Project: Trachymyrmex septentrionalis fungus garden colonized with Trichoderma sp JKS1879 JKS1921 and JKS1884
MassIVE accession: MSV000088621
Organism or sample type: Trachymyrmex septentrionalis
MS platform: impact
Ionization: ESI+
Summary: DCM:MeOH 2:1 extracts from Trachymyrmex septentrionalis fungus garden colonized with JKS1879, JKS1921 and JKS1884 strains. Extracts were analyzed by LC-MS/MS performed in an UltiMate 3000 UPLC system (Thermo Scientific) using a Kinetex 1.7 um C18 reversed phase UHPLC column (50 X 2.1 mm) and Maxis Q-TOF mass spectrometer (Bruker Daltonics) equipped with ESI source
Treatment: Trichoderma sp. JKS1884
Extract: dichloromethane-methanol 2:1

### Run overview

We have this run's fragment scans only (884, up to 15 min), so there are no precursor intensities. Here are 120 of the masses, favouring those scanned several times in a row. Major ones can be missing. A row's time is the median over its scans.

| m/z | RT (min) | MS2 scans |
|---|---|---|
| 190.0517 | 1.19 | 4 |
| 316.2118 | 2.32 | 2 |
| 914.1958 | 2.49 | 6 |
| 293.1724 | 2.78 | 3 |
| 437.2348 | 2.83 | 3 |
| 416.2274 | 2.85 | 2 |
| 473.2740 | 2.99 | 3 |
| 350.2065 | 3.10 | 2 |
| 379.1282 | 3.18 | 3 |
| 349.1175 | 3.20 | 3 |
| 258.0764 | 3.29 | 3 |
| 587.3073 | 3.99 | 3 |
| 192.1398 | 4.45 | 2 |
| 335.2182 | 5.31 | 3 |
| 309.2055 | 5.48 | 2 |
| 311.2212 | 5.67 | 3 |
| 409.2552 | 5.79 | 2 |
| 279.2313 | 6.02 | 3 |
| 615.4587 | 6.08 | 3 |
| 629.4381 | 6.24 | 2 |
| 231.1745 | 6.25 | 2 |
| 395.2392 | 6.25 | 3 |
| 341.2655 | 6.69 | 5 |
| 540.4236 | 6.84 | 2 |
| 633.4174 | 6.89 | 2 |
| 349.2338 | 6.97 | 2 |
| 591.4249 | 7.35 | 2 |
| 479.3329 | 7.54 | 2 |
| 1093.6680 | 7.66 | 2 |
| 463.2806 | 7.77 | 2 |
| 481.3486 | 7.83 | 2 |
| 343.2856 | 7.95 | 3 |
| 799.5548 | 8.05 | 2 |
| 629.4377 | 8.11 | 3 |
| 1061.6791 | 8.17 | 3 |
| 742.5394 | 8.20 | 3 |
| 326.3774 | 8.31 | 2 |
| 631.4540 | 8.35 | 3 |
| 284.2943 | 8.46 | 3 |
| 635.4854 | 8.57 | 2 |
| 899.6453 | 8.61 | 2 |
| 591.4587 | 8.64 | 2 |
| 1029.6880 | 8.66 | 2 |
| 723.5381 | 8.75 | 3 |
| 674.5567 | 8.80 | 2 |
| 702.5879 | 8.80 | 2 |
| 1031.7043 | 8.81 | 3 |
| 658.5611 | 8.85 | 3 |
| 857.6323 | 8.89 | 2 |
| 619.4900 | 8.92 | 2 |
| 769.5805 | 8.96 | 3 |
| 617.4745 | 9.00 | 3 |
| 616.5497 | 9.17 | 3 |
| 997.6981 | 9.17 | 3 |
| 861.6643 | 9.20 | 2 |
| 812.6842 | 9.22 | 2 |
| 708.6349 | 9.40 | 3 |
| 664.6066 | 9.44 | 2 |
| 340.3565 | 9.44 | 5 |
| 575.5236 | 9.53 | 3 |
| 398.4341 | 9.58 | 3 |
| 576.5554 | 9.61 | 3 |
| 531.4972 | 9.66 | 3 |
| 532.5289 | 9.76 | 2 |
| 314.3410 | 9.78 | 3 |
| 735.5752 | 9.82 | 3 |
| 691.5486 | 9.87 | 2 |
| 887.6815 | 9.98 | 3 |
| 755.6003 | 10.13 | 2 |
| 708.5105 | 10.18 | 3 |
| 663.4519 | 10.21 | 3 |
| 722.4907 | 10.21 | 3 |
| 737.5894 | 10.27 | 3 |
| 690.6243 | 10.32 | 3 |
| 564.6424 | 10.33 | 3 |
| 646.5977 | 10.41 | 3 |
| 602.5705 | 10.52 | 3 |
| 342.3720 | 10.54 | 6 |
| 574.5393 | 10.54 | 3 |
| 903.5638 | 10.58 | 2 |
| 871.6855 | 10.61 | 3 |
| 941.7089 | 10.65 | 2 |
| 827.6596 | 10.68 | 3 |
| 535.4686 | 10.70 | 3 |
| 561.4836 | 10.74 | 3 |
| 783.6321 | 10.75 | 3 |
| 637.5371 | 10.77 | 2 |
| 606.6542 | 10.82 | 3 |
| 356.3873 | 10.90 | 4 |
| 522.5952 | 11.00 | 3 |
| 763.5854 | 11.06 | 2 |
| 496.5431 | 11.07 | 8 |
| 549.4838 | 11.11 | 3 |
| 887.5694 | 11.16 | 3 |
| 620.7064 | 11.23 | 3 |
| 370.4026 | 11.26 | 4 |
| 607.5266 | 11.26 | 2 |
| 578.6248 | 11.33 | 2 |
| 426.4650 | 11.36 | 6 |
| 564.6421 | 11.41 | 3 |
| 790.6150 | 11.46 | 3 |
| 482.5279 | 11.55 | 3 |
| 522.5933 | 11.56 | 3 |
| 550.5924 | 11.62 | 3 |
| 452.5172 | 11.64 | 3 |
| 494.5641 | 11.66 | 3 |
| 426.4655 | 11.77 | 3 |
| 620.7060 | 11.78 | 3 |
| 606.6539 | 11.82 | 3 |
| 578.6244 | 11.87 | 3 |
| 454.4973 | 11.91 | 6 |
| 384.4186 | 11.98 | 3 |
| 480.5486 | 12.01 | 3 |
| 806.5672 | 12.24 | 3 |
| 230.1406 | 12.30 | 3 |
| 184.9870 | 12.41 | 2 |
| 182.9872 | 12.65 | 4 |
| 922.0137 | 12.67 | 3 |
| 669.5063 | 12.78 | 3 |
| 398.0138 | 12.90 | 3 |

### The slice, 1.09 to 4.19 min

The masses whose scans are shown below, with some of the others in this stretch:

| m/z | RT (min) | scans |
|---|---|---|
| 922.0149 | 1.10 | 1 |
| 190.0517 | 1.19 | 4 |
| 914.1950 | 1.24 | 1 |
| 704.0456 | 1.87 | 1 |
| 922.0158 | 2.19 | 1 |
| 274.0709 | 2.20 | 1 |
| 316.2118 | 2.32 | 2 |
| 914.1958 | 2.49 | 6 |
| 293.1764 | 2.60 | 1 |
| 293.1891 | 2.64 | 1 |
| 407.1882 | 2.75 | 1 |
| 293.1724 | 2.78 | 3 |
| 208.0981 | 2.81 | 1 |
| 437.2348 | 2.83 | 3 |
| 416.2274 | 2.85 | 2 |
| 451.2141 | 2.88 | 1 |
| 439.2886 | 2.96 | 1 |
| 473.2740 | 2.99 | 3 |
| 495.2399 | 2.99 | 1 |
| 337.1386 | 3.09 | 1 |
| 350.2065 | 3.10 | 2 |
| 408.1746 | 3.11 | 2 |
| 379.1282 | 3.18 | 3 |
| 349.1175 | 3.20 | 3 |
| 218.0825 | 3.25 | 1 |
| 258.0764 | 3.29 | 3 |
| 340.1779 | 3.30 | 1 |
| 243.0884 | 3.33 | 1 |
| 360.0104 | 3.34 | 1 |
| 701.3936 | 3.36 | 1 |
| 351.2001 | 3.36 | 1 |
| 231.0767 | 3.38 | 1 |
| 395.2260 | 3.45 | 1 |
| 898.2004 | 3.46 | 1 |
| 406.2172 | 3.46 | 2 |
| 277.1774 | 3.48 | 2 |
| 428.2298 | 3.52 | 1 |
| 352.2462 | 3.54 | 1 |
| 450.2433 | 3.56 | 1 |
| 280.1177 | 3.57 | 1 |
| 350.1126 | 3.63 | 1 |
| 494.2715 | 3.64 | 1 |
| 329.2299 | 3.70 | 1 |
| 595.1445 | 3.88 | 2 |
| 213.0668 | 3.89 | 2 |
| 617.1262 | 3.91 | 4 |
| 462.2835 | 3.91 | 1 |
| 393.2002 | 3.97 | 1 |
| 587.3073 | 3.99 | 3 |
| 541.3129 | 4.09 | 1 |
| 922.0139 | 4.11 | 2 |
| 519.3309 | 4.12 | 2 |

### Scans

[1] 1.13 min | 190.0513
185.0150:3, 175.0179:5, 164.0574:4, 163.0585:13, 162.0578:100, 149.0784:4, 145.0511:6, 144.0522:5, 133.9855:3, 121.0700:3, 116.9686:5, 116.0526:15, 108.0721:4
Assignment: Tentative composition C7H12NO3S+. This scan alone may not settle the call.

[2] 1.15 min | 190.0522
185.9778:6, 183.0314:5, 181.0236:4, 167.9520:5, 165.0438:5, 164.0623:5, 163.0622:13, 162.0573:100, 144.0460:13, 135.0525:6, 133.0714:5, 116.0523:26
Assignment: Tentative composition C7H12NO3S+. This spectrum alone may not be enough to confirm it.

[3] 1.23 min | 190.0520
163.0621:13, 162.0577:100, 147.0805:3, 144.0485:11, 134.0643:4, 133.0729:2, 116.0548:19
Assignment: Tentative composition C7H12NO3S+. This spectrum alone may not be enough to confirm it.

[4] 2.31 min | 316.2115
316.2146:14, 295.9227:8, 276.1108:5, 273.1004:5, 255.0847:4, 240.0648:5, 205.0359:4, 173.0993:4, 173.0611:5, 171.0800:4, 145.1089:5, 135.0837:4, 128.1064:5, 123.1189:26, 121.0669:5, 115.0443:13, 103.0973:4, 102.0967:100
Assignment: Tentative composition C16H30NO5+. This scan alone may not settle the call. Some main peaks are unassigned, so the spectrum may be mixed.

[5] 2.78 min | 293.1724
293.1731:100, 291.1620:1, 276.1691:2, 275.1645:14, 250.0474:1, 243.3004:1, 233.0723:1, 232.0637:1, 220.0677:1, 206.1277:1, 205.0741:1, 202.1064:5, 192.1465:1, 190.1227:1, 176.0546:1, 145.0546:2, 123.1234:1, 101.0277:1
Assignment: C15H26NaO4+; most likely C15H26O4 as [M+Na]+. No structure assigned. This scan alone may not settle the call.
Fragment ions: 293.1731 precursor; 275.1645 C15H24NaO3+

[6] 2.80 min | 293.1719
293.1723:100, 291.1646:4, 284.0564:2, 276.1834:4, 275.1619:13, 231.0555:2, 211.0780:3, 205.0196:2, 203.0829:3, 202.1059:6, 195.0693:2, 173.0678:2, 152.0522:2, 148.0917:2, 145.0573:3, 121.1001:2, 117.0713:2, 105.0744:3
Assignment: Tentative composition C15H26NaO4+.

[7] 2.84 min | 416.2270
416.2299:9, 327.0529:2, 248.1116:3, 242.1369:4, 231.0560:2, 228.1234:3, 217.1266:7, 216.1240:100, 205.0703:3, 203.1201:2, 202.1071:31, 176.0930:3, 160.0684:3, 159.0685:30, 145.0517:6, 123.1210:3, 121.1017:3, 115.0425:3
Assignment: C20H34NO8+; most likely C20H33NO8 as [M+H]+. No structure assigned.
Candidates for C20H33NO8 [M+H]+, with the chance of each: COC(=O)CCC(=O)OCCN1C(C)(C)CC(OC(=O)CCC(=O)O)CC1(C)C (in silico), p=0.17; something else, p=0.83
Fragment ions: 416.2299 precursor; 216.1240 C10H18NO4+; 202.1071 C9H16NO4+; 159.0685 C10H9NO+•

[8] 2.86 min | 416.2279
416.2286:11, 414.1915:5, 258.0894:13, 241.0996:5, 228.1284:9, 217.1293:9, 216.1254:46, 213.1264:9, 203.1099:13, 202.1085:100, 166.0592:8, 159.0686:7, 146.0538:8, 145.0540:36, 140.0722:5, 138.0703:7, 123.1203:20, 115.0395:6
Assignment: C20H34NO8+; most likely C20H33NO8 as [M+H]+. No structure assigned. This scan alone may not settle the call.
Candidates for C20H33NO8 [M+H]+, with the chance of each: COC(=O)CCC(=O)OCCN1C(C)(C)CC(OC(=O)CCC(=O)O)CC1(C)C (in silico), p=0.16; something else, p=0.84
Fragment ions: 416.2286 precursor; 216.1254 C10H18NO4+; 202.1085 C9H16NO4+; 145.0540 C9H7NO+•; 140.0722 C7H10NO2+; 115.0395 C5H7O3+

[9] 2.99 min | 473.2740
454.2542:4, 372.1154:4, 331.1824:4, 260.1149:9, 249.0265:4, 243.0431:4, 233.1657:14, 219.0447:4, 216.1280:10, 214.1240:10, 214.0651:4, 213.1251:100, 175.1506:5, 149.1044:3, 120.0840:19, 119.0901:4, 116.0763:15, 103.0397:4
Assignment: C25H37N4O5+; most likely C25H36N4O5 as [M+H]+. No structure assigned.
Candidates for C25H36N4O5 [M+H]+, with the chance of each: Ile-Phe-Pro-Pro, CCC(C)C(N)C(=O)NC(Cc1ccccc1)C(=O)N1CCCC1C(=O)N1CCCC1C(=O)O, p=0.11; CCC(C)C(NC(=O)C(N)Cc1ccccc1)C(=O)N1CCCC1C(=O)N1CCCC1C(=O)O (in silico), p=0.11; CC(C)CC(NC(=O)C(N)Cc1ccccc1)C(=O)N1CCCC1C(=O)N1CCCC1C(=O)O (in silico), p=0.09; something else, p=0.69
Fragment ions: 233.1657 C14H21N2O+; 216.1280 C13H16N2O+•; 214.1240 C14H16NO+; 213.1251 C10H17N2O3+

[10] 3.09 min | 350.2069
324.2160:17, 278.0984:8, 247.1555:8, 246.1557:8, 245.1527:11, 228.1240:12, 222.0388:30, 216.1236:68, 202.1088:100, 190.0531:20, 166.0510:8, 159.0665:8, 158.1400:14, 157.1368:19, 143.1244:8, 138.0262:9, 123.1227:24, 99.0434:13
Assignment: C18H28N3O4+; most likely C18H27N3O4 as [M+H]+. No structure assigned. This scan alone may not settle the call.
Fragment ions: 245.1527 C11H21N2O4+; 228.1240 C11H18NO4+; 216.1236 C10H18NO4+; 202.1088 C9H16NO4+; 166.0510 C8H8NO3+; 159.0665 C7H11O4+

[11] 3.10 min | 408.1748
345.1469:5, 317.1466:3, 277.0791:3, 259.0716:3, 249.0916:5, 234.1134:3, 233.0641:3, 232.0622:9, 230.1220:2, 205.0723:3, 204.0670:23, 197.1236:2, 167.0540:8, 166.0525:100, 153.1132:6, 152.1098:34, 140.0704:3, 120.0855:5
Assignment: Tentative composition C19H26N3O7+.
Fragment ions: 345.1469 C18H21N2O5+; 249.0916 C17H13O2+; 232.0622 C12H10NO4+; 204.0670 C11H10NO3+; 166.0525 C11H6N2+•

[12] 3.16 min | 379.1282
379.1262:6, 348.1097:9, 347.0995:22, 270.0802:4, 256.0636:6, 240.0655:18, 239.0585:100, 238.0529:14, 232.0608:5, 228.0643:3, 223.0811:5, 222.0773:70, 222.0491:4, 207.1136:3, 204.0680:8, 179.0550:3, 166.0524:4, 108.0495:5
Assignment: Reads as metal adduct ion.

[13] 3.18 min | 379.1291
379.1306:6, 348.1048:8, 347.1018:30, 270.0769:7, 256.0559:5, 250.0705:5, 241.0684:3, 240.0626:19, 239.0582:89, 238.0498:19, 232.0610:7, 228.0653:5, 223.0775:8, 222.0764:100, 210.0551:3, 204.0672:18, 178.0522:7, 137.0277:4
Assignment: Reads as metal adduct ion.

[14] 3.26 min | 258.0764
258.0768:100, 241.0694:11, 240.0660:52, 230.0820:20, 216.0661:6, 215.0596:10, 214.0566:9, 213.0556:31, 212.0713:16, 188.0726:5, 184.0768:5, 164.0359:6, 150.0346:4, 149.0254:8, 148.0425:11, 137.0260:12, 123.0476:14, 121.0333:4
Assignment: C14H12NO4+; most likely C14H11NO4 as [M+H]+. No structure assigned.
Candidates for C14H11NO4 [M+H]+, with the chance of each: Clitocybin A, O=C1c2cc(O)cc(O)c2CN1c1ccc(O)cc1, p=0.15; something else, p=0.85
Fragment ions: 258.0768 precursor; 240.0660 C14H10NO3+; 230.0820 C13H12NO3+; 216.0661 C12H10NO3+; 213.0556 C13H9O3+; 212.0713 C13H10NO2+; 188.0726 C11H10NO2+; 184.0768 C12H10NO+; 164.0359 C8H6NO3+; 149.0254 C8H5O3+

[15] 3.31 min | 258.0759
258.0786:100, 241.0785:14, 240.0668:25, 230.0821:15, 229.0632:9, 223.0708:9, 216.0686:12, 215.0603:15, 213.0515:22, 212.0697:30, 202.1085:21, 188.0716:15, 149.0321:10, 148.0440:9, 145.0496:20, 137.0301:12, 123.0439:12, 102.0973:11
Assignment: Composition C14H12NO4+; not identified further.

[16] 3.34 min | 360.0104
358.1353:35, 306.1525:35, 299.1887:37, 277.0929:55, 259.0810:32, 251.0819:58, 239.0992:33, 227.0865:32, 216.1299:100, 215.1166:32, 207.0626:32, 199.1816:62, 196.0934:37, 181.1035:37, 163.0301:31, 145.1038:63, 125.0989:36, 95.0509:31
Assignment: By mass alone: 95.0509 C6H7O+. No formula scored well. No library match.

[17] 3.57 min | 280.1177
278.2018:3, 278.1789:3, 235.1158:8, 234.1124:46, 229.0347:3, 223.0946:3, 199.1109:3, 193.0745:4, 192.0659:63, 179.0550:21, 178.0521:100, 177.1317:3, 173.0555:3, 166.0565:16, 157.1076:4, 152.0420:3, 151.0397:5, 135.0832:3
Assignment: Candidate ion formulas, none certain: C14H18NO5+, score 0.88. If right, neutral C14H17NO5, [M+H]+. Assuming C14H18NO5+: peaks explained: 234.1124 C13H16NO3+, 192.0659 C10H10NO3+, 178.0521 C9H8NO3+, 151.0397 C8H7O3+. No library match.

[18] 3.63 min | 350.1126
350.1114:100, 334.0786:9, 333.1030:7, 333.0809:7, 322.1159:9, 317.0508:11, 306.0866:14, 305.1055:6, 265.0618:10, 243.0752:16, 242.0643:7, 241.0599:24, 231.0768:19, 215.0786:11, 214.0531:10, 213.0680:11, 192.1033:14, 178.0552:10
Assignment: No formula scored well. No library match.

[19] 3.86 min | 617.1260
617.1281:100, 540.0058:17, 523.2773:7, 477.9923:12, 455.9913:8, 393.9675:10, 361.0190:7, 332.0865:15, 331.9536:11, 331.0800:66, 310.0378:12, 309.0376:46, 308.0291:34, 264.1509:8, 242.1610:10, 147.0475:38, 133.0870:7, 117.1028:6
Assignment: [M+Na]+ of C30H26O13; probably Tiliroside, O=C(C=Cc1ccc(O)cc1)OCC1OC(Oc2c(-c3ccc(O)cc3)oc3cc(O)cc(O)c3c2=O)C(O)C(O)C1O or a near isomer.
Candidates for C30H26O13 [M+Na]+, with the chance of each: Tiliroside, O=C(C=Cc1ccc(O)cc1)OCC1OC(Oc2c(-c3ccc(O)cc3)oc3cc(O)cc(O)c3c2=O)C(O)C(O)C1O, p=0.35; O=C(C=Cc1ccc(O)cc1)C(O)C1OC(Oc2c(-c3ccc(O)cc3)oc3cc(O)cc(O)c3c2=O)C(O)C(O)C1O, p=0.03; something else, p=0.62
Fragment ions: 617.1281 precursor; 331.0800 C15H16NaO7+; 133.0870 C6H13O3+

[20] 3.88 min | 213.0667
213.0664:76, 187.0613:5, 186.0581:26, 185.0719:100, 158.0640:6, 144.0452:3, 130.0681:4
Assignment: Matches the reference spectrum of 2-Amino-3H-phenoxazin-3-one. Formula C12H8N2O2, ion [M+H]+, structure c1(N)cc2nc3ccccc3oc-2cc1=O.
Fragment ions: 213.0664 precursor; 185.0719 C11H9N2O+; 144.0452 C9H6NO+

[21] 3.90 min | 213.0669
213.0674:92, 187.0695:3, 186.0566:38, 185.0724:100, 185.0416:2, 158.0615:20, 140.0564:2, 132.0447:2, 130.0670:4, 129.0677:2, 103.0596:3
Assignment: [M+H]+ of C12H8N2O2, probably 2-Amino-3H-phenoxazin-3-one, Nc1cc2nc3ccccc3oc-2cc1=O. Class: Benzoxazines.
Candidates for C12H8N2O2 [M+H]+, with the chance of each: 2-Amino-3H-phenoxazin-3-one, Nc1cc2nc3ccccc3oc-2cc1=O, p=0.89; something else, p=0.11
Fragment ions: 213.0674 precursor; 186.0566 C11H8NO2+; 185.0724 C11H9N2O+; 158.0615 C10H8NO+

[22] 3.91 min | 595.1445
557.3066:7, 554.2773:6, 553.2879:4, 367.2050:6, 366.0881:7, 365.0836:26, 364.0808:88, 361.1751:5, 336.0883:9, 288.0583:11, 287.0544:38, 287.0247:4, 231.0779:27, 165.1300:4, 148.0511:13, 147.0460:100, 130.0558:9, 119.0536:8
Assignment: Appears at about the same time as scan 19, and the two masses fit one molecule, C30H26O13, as [M+Na]+ there and [M+H]+ here. [M+H]+ of C30H26O13; a weak lead is Tiliroside, O=C(C=Cc1ccc(O)cc1)OCC1OC(Oc2c(-c3ccc(O)cc3)oc3cc(O)cc(O)c3c2=O)C(O)C(O)C1O or something close to it.
Candidates for C30H26O13 [M+H]+, with the chance of each: Tiliroside, O=C(C=Cc1ccc(O)cc1)OCC1OC(Oc2c(-c3ccc(O)cc3)oc3cc(O)cc(O)c3c2=O)C(O)C(O)C1O, p=0.22; O=C(C=Cc1ccc(O)cc1)OCC1OC(Oc2cc3c(O)cc(=O)cc-3oc2-c2ccc(O)c(O)c2)C(O)C(O)C1O, p=0.06; buddlenoid A, O=C(C=Cc1ccc(O)cc1)OCC1OC(Oc2cc(O)c3c(=O)c(O)c(-c4ccc(O)cc4)oc3c2)C(O)C(O)C1O, p=0.04; something else, p=0.68
Fragment ions: 364.0808 C17H16O9+•; 287.0544 C15H11O6+; 287.0247 C7H11O12+; 147.0460 C9H7O2+

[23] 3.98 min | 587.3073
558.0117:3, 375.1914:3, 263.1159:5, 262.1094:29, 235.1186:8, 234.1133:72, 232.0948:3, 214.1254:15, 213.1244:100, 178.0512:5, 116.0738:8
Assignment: C30H43N4O8+; most likely C30H42N4O8 as [M+H]+. No structure assigned. This ion alone may not settle the call.
Fragment ions: 262.1094 C14H16NO4+; 234.1133 C13H16NO3+; 213.1244 C10H17N2O3+; 178.0512 C9H8NO3+

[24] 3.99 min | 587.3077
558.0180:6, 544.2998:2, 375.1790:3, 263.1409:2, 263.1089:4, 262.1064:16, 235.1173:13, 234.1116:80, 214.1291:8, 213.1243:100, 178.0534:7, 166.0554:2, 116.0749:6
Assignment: C30H43N4O8+; most likely C30H42N4O8 as [M+H]+. No structure assigned. This ion alone may not settle the call.
Fragment ions: 213.1243 C10H17N2O3+

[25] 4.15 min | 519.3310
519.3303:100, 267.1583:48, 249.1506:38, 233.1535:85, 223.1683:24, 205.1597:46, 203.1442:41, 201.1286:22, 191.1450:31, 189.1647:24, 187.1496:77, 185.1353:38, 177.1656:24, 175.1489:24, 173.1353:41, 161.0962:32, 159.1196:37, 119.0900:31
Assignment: Tentative composition C30H47O7+.
Candidates for C30H46O7 [M+H]+, with the chance of each: CC1CCC2C(C)C(OC3OC4OC5(C)CCC6C(C)CCC(C3C)C46O5)OC3OC4(C)CCC1C32O4, p=0.15; something else, p=0.85
Fragment ions: 519.3303 precursor; 249.1506 C15H21O3+; 233.1535 C15H21O2+; 205.1597 C14H21O+; 203.1442 C14H19O+; 201.1286 C14H17O+; 191.1450 C13H19O+; 189.1647 C14H21+; 187.1496 C14H19+; 177.1656 C13H21+; 175.1489 C13H19+; 161.0962 C11H13O+

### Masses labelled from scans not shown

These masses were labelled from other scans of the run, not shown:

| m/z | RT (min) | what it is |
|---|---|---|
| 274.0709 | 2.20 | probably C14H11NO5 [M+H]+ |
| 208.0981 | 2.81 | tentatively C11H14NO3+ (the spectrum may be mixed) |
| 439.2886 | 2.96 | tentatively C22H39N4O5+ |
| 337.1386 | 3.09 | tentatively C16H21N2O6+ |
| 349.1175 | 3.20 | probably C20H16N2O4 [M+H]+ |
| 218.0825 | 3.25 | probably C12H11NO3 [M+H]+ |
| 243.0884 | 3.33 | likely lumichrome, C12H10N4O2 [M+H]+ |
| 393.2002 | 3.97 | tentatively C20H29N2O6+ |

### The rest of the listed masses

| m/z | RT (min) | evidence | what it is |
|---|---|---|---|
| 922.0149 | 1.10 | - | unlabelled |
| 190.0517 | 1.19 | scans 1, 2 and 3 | tentatively C7H12NO3S+ |
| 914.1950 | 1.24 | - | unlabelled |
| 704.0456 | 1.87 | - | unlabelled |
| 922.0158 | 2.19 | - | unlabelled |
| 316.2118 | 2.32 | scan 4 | tentatively C16H30NO5+ (the spectrum may be mixed) |
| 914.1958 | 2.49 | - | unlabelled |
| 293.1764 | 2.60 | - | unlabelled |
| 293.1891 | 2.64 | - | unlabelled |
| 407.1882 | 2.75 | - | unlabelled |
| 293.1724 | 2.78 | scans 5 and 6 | probably C15H26O4 [M+Na]+ |
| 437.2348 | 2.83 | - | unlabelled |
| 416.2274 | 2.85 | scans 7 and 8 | probably C20H33NO8 [M+H]+ |
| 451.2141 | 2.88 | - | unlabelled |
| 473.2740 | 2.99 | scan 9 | probably C25H36N4O5 [M+H]+ |
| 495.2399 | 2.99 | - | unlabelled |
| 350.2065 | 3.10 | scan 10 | probably C18H27N3O4 [M+H]+ |
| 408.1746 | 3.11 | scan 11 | tentatively C19H26N3O7+ |
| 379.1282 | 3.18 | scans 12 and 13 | probably a metal adduct ion |
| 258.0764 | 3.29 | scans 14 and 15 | probably C14H11NO4 [M+H]+ |
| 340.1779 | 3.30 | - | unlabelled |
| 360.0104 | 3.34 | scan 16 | unlabelled |
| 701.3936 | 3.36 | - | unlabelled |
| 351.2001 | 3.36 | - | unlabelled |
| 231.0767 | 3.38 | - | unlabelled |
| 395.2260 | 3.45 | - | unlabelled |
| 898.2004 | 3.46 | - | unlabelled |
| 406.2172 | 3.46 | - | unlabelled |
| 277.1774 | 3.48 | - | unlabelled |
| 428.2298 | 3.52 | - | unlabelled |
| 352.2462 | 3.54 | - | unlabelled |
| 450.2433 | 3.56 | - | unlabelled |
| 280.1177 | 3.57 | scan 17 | unlabelled |
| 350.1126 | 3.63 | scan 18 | unlabelled |
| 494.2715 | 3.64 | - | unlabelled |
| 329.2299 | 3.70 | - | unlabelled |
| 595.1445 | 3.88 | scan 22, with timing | probably [M+H]+ of the molecule that gives 617.1262 (likely Tiliroside or an isomer) |
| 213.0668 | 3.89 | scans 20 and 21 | putatively 2-Amino-3H-phenoxazin-3-one, C12H8N2O2 [M+H]+ |
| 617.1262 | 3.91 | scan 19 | likely Tiliroside or an isomer, C30H26O13 [M+Na]+ |
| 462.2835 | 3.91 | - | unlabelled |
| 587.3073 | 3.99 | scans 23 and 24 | probably C30H42N4O8 [M+H]+ |
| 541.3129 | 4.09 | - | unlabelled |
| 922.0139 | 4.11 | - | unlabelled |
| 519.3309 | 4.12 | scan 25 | tentatively C30H47O7+ |

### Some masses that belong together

- At 3.91 min, 2 masses probably come from one molecule, likely Tiliroside or an isomer (C30H26O13): 617.1262 [M+Na]+ and 595.1445 [M+H]+.